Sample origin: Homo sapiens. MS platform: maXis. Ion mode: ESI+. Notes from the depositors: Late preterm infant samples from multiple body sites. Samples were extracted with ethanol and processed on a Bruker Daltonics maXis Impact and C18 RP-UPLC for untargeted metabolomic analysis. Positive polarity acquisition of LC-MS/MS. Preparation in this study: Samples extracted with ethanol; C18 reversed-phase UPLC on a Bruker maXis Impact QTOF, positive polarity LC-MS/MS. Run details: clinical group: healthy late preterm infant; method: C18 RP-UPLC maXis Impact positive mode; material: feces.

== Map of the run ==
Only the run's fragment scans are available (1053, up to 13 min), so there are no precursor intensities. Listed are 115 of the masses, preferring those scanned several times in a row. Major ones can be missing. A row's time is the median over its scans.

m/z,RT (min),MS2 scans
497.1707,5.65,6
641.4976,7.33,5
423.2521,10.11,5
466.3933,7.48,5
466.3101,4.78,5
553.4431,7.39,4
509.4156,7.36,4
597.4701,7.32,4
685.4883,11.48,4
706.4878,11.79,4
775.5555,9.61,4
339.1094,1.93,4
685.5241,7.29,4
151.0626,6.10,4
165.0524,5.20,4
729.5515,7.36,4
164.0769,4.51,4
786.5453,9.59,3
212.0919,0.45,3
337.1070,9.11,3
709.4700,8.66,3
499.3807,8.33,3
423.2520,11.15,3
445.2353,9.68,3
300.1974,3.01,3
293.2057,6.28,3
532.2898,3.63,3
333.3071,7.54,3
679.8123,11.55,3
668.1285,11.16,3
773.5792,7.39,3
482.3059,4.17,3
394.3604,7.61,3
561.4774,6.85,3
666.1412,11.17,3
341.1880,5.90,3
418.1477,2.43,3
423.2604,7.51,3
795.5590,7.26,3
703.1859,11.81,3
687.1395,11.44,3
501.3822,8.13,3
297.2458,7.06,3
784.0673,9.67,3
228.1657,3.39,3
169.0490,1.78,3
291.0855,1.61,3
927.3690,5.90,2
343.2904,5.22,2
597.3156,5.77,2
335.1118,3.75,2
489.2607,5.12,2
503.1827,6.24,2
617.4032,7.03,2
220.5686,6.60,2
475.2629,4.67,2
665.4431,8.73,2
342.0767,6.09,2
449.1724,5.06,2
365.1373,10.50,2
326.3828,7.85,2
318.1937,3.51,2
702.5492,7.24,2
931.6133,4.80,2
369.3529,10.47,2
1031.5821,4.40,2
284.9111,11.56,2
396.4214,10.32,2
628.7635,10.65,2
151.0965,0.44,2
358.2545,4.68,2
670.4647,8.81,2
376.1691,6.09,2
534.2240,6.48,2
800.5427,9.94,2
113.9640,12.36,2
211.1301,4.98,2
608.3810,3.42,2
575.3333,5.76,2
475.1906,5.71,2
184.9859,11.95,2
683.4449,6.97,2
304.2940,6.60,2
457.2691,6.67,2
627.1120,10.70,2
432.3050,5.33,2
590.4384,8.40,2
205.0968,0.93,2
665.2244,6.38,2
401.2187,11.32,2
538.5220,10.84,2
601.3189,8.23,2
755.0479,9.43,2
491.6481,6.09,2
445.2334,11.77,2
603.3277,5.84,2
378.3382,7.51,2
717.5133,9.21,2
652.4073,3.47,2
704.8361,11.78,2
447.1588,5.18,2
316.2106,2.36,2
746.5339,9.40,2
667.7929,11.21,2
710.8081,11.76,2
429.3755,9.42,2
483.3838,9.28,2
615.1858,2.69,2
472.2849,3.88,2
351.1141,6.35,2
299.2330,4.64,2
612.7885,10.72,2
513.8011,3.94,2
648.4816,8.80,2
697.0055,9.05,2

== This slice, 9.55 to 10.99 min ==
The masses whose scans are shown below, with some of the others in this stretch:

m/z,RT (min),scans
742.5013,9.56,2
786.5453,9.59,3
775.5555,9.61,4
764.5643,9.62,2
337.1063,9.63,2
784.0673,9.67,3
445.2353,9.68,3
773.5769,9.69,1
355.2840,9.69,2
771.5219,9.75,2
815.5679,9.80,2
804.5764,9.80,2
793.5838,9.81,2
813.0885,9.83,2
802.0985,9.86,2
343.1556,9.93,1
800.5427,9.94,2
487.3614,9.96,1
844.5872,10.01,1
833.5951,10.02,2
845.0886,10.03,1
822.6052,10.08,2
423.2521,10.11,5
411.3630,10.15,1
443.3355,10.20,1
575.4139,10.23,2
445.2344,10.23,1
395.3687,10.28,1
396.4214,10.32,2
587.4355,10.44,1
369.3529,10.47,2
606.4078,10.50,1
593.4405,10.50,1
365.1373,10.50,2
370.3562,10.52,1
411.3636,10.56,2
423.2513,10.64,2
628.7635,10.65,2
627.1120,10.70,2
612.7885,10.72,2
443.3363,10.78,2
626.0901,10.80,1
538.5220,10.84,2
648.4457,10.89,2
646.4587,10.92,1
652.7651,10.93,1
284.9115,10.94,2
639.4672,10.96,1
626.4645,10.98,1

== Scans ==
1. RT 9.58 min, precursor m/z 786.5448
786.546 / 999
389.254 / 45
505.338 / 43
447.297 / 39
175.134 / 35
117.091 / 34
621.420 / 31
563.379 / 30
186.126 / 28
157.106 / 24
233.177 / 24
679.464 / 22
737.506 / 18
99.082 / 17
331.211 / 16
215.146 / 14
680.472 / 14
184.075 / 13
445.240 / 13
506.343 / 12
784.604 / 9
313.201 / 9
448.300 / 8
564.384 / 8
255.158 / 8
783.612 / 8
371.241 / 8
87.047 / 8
Tentatively the lipid PC O-36:6 (C44H78NO7P, [M+Na]+). This ion alone may not settle the call. (p = 0.64).
Fragment ions:
- 786.546 C44H78NNaO7P+ precursor
- 184.075 C12H10NO+
- 117.091 C6H13O2+

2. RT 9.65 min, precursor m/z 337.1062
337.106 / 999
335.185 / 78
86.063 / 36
Tentative composition C18H18NaO5+. This scan alone may not settle the call.

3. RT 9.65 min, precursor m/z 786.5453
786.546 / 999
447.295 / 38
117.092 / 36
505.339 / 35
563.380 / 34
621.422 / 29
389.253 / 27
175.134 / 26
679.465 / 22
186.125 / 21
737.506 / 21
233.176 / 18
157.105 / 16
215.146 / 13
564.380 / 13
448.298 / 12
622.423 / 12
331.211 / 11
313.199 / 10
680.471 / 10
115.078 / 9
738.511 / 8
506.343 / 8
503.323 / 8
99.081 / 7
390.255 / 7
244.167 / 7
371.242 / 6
Tentatively the lipid PC O-36:6 (C44H78NO7P, [M+Na]+). This ion alone may not settle the call. (p = 0.64).
Fragment ions:
- 786.546 C44H78NNaO7P+ precursor
- 175.134 C9H19O3+
- 117.092 C6H13O2+
- 99.081 C6H11O+

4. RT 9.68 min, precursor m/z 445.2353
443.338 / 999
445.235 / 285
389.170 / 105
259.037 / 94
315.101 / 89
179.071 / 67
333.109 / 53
Tentative composition C20H39NaO7P+. Some main peaks are unassigned, so the spectrum may be mixed.

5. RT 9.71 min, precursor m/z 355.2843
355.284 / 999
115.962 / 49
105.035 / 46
Tentative composition C21H39O4+. May be an in-source fragment.

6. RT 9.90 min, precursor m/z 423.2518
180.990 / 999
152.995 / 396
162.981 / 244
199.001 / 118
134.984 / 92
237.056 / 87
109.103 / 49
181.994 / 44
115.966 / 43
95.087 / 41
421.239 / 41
Ion C20H40O7P+, likely [M+H]+ of C20H39O7P; structure open. This scan alone may not settle the call. (p = 0.73).
Possible structures for C20H39O7P [M+H]+ (probability):
- dibutyl 2-dibutoxyphosphorylbutanedioate, CCCCOC(=O)CC(C(=O)OCCCC)P(=O)(OCCCC)OCCCC: 0.26
- (1,4-dioctoxy-1,4-dioxobutan-2-yl)phosphonic acid, CCCCCCCCOC(=O)CC(C(=O)OCCCCCCCC)P(=O)(O)O: 0.10
- none of these: 0.64
Fragment ions:
- 180.990 C4H6O6P+
- 152.995 C3H6O5P+
- 134.984 C3H4O4P+

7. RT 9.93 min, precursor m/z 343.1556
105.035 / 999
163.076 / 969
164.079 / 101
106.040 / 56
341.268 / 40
[M+H]+ of C20H22O5; best candidate, uncertain: Di(propylene glycol) dibenzoate, CC(COCC(C)OC(=O)c1ccccc1)OC(=O)c1ccccc1. (p = 0.61). Likely class: Benzene and substituted derivatives.
Possible structures for C20H22O5 [M+H]+ (probability):
- Di(propylene glycol) dibenzoate, CC(COCC(C)OC(=O)c1ccccc1)OC(=O)c1ccccc1: 0.61
- 2-(2-benzoyloxypropoxy)propyl benzoate, CC(COC(=O)c1ccccc1)OCC(C)OC(=O)c1ccccc1: 0.11
- 3-(3-benzoyloxypropoxy)propyl benzoate, O=C(OCCCOCCCOC(=O)c1ccccc1)c1ccccc1: 0.10
- 2-(1-benzoyloxypropan-2-yloxy)propyl benzoate, CC(COC(=O)c1ccccc1)OC(C)COC(=O)c1ccccc1: 0.09
- none of these: 0.09
Fragment ions:
- 163.076 C10H11O2+ (C10H12O3 lost)
- 105.035 C7H5O+

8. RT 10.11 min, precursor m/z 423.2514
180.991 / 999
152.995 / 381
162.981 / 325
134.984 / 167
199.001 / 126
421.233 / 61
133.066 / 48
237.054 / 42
Ion C20H40O7P+, likely [M+H]+ of C20H39O7P; structure open. This scan alone may not settle the call. (p = 0.85).
Possible structures for C20H39O7P [M+H]+ (probability):
- dibutyl 2-dibutoxyphosphorylbutanedioate, CCCCOC(=O)CC(C(=O)OCCCC)P(=O)(OCCCC)OCCCC: 0.30
- (1,4-dioctoxy-1,4-dioxobutan-2-yl)phosphonic acid, CCCCCCCCOC(=O)CC(C(=O)OCCCCCCCC)P(=O)(O)O: 0.11
- none of these: 0.59
Fragment ions:
- 180.991 C4H6O6P+
- 152.995 C3H6O5P+
- 134.984 C3H4O4P+

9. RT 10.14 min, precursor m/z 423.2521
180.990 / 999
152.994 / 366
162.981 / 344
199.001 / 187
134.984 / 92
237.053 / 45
Ion C20H40O7P+, likely [M+H]+ of C20H39O7P; structure open. This scan alone may not settle the call. (p = 0.86).
Possible structures for C20H39O7P [M+H]+ (probability):
- dibutyl 2-dibutoxyphosphorylbutanedioate, CCCCOC(=O)CC(C(=O)OCCCC)P(=O)(OCCCC)OCCCC: 0.30
- (1,4-dioctoxy-1,4-dioxobutan-2-yl)phosphonic acid, CCCCCCCCOC(=O)CC(C(=O)OCCCCCCCC)P(=O)(O)O: 0.11
- none of these: 0.59
Fragment ions:
- 237.053 C8H14O6P+ (C12H26O lost)
- 180.990 C4H6O6P+
- 152.994 C3H6O5P+
- 134.984 C3H4O4P+

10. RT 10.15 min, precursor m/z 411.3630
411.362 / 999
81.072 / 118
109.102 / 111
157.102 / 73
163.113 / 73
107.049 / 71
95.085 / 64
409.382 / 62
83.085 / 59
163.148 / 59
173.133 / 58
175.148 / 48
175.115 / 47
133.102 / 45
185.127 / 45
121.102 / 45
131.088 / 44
Tentative composition C29H47O+. (p = 0.90). Likely class: Steroids and steroid derivatives. This scan alone may not settle the call.
Possible structures for C29H46O [M+H]+ (probability):
- Stigmasta-3,5-dien-7-one, CCC(CCC(C)C1CCC2C3C(=O)C=C4C=CCCC4(C)C3CCC12C)C(C)C: 0.29
- CCC(CCC(C)C1CCC2C3=CC=C4CC(O)C=CC4(C)C3CCC21C)C(C)C: 0.09
- CCC(CCC(C)C1CCC2C3CC(=O)C4=CC=CCC4(C)C3CCC12C)C(C)C: 0.03
- C=C1CCC(O)CC1=CC=C1CCCC2(C)C1CCC2C(C)C=CC(CC)C(C)C: 0.03
- none of these: 0.56
Fragment ions:
- 411.362 C29H47O+ precursor
- 175.148 C13H19+
- 173.133 C13H17+
- 163.148 C12H19+
- 157.102 C12H13+
- 133.102 C10H13+
- 121.102 C9H13+
- 109.102 C8H13+
- 107.049 C7H7O+
- 95.085 C7H11+
- 83.085 C6H11+

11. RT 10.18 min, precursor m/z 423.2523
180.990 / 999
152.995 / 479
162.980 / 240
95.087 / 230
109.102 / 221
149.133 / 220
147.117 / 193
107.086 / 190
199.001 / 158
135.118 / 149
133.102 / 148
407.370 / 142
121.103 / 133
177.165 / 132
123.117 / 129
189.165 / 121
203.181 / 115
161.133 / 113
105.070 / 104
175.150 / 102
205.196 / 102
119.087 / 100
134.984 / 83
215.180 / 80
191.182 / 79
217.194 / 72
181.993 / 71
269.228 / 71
Tentatively dibutyl 2-dibutoxyphosphorylbutanedioate, CCCCOC(=O)CC(C(=O)OCCCC)P(=O)(OCCCC)OCCCC or a related isomer (C20H39O7P, [M+H]+). (p = 0.51).
Possible structures for C20H39O7P [M+H]+ (probability):
- dibutyl 2-dibutoxyphosphorylbutanedioate, CCCCOC(=O)CC(C(=O)OCCCC)P(=O)(OCCCC)OCCCC: 0.36
- (1,4-dioctoxy-1,4-dioxobutan-2-yl)phosphonic acid, CCCCCCCCOC(=O)CC(C(=O)OCCCCCCCC)P(=O)(O)O: 0.13
- none of these: 0.51
Fragment ions:
- 217.194 C16H25+
- 215.180 C16H23+
- 205.196 C15H25+
- 180.990 C4H6O6P+
- 162.980 C4H4O5P+
- 161.133 C12H17+
- 152.995 C3H6O5P+
- 149.133 C11H17+
- 147.117 C11H15+
- 135.118 C10H15+
- 134.984 C3H4O4P+
- 133.102 C10H13+
- 123.117 C9H15+
- 109.102 C8H13+
- 107.086 C8H11+
- 105.070 C8H9+
- 95.087 C7H11+

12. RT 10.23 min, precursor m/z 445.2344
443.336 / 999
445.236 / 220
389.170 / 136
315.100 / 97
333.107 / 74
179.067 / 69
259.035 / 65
Tentative composition C20H39NaO7P+. Some main peaks are unassigned, so the spectrum may be mixed.

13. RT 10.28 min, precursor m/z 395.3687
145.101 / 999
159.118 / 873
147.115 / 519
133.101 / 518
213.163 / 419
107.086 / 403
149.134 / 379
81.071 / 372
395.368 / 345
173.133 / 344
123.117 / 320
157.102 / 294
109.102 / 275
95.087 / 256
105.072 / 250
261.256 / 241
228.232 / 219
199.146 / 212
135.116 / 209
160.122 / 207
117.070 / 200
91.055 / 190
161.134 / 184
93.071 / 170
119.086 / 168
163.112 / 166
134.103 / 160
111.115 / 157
Ion C29H47+, likely [M+H-2H2O]+ of C29H50O2; structure open. (p = 0.87). Likely class: Steroids and steroid derivatives.
Fragment ions:
- 395.368 C29H47+ precursor
- 261.256 C19H33+ (C10H14 lost)
- 213.163 C16H21+ (C13H26 lost)
- 199.146 C15H19+ (C14H28 lost)
- 173.133 C13H17+
- 159.118 C12H15+
- 157.102 C12H13+
- 147.115 C11H15+
- 145.101 C11H13+
- 135.116 C10H15+
- 133.101 C10H13+
- 123.117 C9H15+
- 119.086 C9H11+
- 117.070 C9H9+
- 111.115 C8H15+
- 109.102 C8H13+
- 107.086 C8H11+
- 91.055 C7H7+
- 81.071 C6H9+

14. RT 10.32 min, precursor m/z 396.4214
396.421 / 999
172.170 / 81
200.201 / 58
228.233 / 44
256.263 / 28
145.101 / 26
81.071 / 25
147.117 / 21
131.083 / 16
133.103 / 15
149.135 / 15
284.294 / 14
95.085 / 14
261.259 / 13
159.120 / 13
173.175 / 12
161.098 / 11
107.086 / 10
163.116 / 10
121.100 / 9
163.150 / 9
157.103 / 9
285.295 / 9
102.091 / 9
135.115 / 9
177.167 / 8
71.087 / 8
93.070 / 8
Tentative composition C26H54NO+. (p = 0.59).
Possible structures for C26H53NO [M+H]+ (probability):
- N-tetradecyldodecanamide, CCCCCCCCCCCCCCNC(=O)CCCCCCCCCCC: 0.06
- N-hexadecyldecanamide, CCCCCCCCCCCCCCCCNC(=O)CCCCCCCCC: 0.05
- N-dodecyltetradecanamide, CCCCCCCCCCCCCC(=O)NCCCCCCCCCCCC: 0.03
- none of these: 0.86
Fragment ions:
- 396.421 C26H54NO+ precursor
- 284.294 C18H38NO+ (C8H16 lost)
- 256.263 C16H34NO+ (C10H20 lost)
- 228.233 C14H30NO+ (C12H24 lost)
- 200.201 C12H26NO+ (C14H28 lost)
- 172.170 C10H22NO+
- 135.115 C10H15+
- 121.100 C9H13+
- 107.086 C8H11+
- 102.091 C5H12NO+
- 95.085 C7H11+
- 93.070 C7H9+
- 81.071 C6H9+

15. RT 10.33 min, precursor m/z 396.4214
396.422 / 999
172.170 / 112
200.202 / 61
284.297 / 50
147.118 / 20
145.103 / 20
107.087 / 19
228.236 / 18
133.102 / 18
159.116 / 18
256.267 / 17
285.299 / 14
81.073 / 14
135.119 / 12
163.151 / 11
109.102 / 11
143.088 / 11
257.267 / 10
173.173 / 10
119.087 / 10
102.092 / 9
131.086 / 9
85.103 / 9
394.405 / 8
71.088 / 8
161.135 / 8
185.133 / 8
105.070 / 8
Tentatively N-hexadecyldecanamide, CCCCCCCCCCCCCCCCNC(=O)CCCCCCCCC or a related isomer (C26H53NO, [M+H]+).

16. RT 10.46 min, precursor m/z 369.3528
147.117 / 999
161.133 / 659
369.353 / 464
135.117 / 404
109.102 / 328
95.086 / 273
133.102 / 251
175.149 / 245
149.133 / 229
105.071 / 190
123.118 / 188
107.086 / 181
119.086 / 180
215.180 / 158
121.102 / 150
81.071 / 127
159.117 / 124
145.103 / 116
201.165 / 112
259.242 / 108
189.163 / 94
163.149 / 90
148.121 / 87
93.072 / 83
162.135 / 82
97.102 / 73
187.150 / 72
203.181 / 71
Ion C27H45+, likely [M+H-2H2O]+ of C27H48O2; structure open. (p = 0.73). Likely class: Steroids and steroid derivatives. This scan alone may not settle the call.
Possible structures for C27H48O2 [M+H-2H2O]+ (probability):
- 5-beta-cholestan-3-beta,6-beta-diol, CC(C)CCCC(C)C1CCC2C3CC(O)C4CC(O)CCC4(C)C3CCC12C: 0.10
- CC(C)CCCC(C)C1CCC2C3CCC4CC(O)CC(O)C4(C)C3CCC12C: 0.05
- 5beta-cholestane-3alpha,7alpha-diol, CC(C)CCCC(C)C1CCC2C3C(O)CC4CC(O)CCC4(C)C3CCC12C: 0.04
- 5alpha-Hydroxycholesterol, CC(C)CCCC(C)C1CCC2C3CCC4(O)CC(O)CCC4(C)C3CCC12C: 0.04
- none of these: 0.77
Fragment ions:
- 369.353 C27H45+ precursor
- 259.242 C19H31+ (C8H14 lost)
- 215.180 C16H23+ (C11H22 lost)
- 201.165 C15H21+ (C12H24 lost)
- 189.163 C14H21+ (C13H24 lost)
- 161.133 C12H17+
- 159.117 C12H15+
- 149.133 C11H17+
- 147.117 C11H15+
- 135.117 C10H15+
- 133.102 C10H13+
- 123.118 C9H15+
- 121.102 C9H13+
- 119.086 C9H11+
- 109.102 C8H13+
- 107.086 C8H11+
- 105.071 C8H9+
- 97.102 C7H13+
- 95.086 C7H11+
- 81.071 C6H9+

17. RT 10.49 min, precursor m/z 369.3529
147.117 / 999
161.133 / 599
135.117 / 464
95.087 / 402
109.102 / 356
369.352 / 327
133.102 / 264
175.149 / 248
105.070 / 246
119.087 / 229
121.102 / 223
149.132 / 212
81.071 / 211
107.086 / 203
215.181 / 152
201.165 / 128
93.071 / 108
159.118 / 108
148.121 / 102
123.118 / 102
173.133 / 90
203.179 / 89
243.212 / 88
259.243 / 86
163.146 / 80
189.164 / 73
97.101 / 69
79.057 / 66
The ion is C27H45+. (p = 1.00).
Possible structures (probability):
- Cholestan-3-One, CC(C)CCCC(C)C1CCC2C3CCC4CC(=O)CCC4(C)C3CCC12C as [M+H-H2O]+: 0.14
- 5-beta-cholestan-3-beta,6-beta-diol, CC(C)CCCC(C)C1CCC2C3CC(O)C4CC(O)CCC4(C)C3CCC12C as [M+H-2H2O]+: 0.05
- CC(C)CCCC(C)C1CCC2C3CCC4CC(O)CC(O)C4(C)C3CCC12C as [M+H-2H2O]+: 0.05
- 5alpha-Hydroxycholesterol, CC(C)CCCC(C)C1CCC2C3CCC4(O)CC(O)CCC4(C)C3CCC12C as [M+H-2H2O]+: 0.03
- 5beta-cholestane-3alpha,7alpha-diol, CC(C)CCCC(C)C1CCC2C3C(O)CC4CC(O)CCC4(C)C3CCC12C as [M+H-2H2O]+: 0.03
- none of these: 0.70
Fragment ions:
- 369.352 C27H45+ precursor
- 259.243 C19H31+ (C8H14 lost)
- 243.212 C18H27+ (C9H18 lost)
- 215.181 C16H23+ (C11H22 lost)
- 203.179 C15H23+ (C12H22 lost)
- 201.165 C15H21+ (C12H24 lost)
- 189.164 C14H21+ (C13H24 lost)
- 175.149 C13H19+ (C14H26 lost)
- 173.133 C13H17+ (C14H28 lost)
- 163.146 C12H19+
- 161.133 C12H17+
- 159.118 C12H15+
- 149.132 C11H17+
- 147.117 C11H15+
- 135.117 C10H15+
- 133.102 C10H13+
- 123.118 C9H15+
- 121.102 C9H13+
- 119.087 C9H11+
- 109.102 C8H13+
- 107.086 C8H11+
- 105.070 C8H9+
- 97.101 C7H13+
- 93.071 C7H9+
- 81.071 C6H9+

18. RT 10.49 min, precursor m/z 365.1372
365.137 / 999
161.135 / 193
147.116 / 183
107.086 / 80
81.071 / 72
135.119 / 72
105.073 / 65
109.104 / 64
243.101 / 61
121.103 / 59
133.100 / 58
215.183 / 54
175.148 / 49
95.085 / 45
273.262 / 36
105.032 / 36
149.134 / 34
Tentative composition C20H22NaO5+. (p = 0.71).
Possible structures for C20H22O5 [M+Na]+ (probability):
- Di(propylene glycol) dibenzoate, CC(COCC(C)OC(=O)c1ccccc1)OC(=O)c1ccccc1: 0.14
- (5-benzoyloxy-3-hydroxy-3-methylpentyl) benzoate, CC(O)(CCOC(=O)c1ccccc1)CCOC(=O)c1ccccc1: 0.04
- none of these: 0.82
Fragment ions:
- 365.137 C20H22NaO5+ precursor
- 243.101 C15H15O3+ (C5H7NaO2 lost)
- 175.148 C13H19+ (C7H3NaO5 lost)
- 147.116 C11H15+
- 133.100 C10H13+
- 107.086 C8H11+
- 95.085 C7H11+
- 81.071 C6H9+

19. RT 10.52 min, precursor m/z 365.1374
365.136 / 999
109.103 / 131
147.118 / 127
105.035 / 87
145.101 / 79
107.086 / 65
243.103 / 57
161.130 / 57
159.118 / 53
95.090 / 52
Tentative composition C20H22NaO5+. This scan alone may not settle the call. (p = 0.60).
Fragment ions:
- 365.136 C20H22NaO5+ precursor
- 243.103 C15H15O3+ (C5H7NaO2 lost)
- 159.118 C12H15+
- 145.101 C11H13+
- 109.103 C8H13+
- 107.086 C8H11+

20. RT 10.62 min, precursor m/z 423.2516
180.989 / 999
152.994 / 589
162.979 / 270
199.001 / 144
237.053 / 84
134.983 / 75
[M+H]+ of C20H39O7P; best candidate, uncertain: dibutyl 2-dibutoxyphosphorylbutanedioate, CCCCOC(=O)CC(C(=O)OCCCC)P(=O)(OCCCC)OCCCC. This scan alone may not settle the call. (p = 0.53).
Possible structures for C20H39O7P [M+H]+ (probability):
- dibutyl 2-dibutoxyphosphorylbutanedioate, CCCCOC(=O)CC(C(=O)OCCCC)P(=O)(OCCCC)OCCCC: 0.53
- none of these: 0.47
Fragment ions:
- 237.053 C8H14O6P+ (C12H26O lost)
- 180.989 C4H6O6P+
- 162.979 C4H4O5P+
- 152.994 C3H6O5P+
- 134.983 C3H4O4P+

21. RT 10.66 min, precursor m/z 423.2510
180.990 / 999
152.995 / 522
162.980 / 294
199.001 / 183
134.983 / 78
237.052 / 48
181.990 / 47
Ion C20H40O7P+, likely [M+H]+ of C20H39O7P; structure open. This scan alone may not settle the call. (p = 0.77).
Possible structures for C20H39O7P [M+H]+ (probability):
- dibutyl 2-dibutoxyphosphorylbutanedioate, CCCCOC(=O)CC(C(=O)OCCCC)P(=O)(OCCCC)OCCCC: 0.45
- none of these: 0.55
Fragment ions:
- 237.052 C8H14O6P+ (C12H26O lost)
- 180.990 C4H6O6P+
- 162.980 C4H4O5P+
- 152.995 C3H6O5P+
- 134.983 C3H4O4P+

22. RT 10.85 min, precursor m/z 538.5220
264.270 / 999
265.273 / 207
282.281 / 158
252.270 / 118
Probably Cer 34:1;O2, C34H67NO3, as [M+H]+. (p = 0.77).
Fragment ions:
- 282.281 C18H36NO+
- 264.270 C18H34N+
- 252.270 C17H34N+

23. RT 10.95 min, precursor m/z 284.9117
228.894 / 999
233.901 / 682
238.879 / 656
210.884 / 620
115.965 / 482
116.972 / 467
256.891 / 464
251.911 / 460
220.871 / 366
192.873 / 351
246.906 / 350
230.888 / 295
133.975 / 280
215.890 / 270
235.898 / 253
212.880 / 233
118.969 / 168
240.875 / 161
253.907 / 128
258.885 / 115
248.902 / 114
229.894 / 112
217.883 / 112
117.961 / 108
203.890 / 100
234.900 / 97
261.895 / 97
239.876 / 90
Reads as inorganic or metal-containing ion. (p = 0.80)

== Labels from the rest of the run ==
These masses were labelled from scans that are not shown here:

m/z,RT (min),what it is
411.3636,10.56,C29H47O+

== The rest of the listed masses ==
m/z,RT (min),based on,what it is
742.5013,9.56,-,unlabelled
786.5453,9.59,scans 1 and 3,"tentatively PC O-36:6, C44H78NO7P [M+Na]+"
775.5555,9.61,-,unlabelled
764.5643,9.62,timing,probably [M+H]+ of the molecule that gives 786.5453 (tentatively PC O-36:6)
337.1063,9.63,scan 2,tentatively C18H18NaO5+
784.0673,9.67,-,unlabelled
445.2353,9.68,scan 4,tentatively C20H39NaO7P+ (the spectrum may be mixed)
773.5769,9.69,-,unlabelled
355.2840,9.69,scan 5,tentatively C21H39O4+
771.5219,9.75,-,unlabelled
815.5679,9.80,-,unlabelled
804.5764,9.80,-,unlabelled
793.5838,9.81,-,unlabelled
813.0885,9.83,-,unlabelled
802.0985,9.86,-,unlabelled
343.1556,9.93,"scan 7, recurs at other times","tentatively Di(propylene glycol) dibenzoate, C20H22O5 [M+H]+, usually a lab contaminant (perhaps background, or a peak's tail)"
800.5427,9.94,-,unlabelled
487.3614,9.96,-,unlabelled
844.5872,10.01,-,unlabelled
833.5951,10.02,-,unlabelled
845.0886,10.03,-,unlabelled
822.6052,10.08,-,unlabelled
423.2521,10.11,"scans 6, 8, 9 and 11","tentatively dibutyl 2-dibutoxyphosphorylbutanedioate or an isomer, C20H39O7P [M+H]+, usually a lab contaminant"
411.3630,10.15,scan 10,tentatively C29H47O+
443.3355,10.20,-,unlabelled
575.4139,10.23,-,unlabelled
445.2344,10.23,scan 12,tentatively C20H39NaO7P+ (the spectrum may be mixed)
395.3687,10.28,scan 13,probably C29H50O2 [M+H-2H2O]+
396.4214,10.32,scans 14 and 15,"tentatively N-hexadecyldecanamide or an isomer, C26H53NO [M+H]+"
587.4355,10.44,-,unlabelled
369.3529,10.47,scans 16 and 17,probably C27H48O2 [M+H-2H2O]+
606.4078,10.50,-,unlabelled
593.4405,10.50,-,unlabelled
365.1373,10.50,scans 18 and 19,tentatively C20H22NaO5+
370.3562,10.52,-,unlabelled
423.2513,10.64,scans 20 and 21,"tentatively dibutyl 2-dibutoxyphosphorylbutanedioate, C20H39O7P [M+H]+, usually a lab contaminant"
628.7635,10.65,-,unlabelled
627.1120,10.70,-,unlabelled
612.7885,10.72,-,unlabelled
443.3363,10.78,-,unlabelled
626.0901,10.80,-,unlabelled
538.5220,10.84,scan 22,"likely Cer 34:1;O2, C34H67NO3 [M+H]+"
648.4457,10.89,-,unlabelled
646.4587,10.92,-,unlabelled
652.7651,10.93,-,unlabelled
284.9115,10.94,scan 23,probably an inorganic or metal-containing ion
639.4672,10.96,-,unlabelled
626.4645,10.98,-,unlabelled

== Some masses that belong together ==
- At 9.59 min, 2 masses probably come from one molecule, tentatively PC O-36:6 (C44H78NO7P): 786.5453 [M+Na]+ and 764.5643 [M+H]+.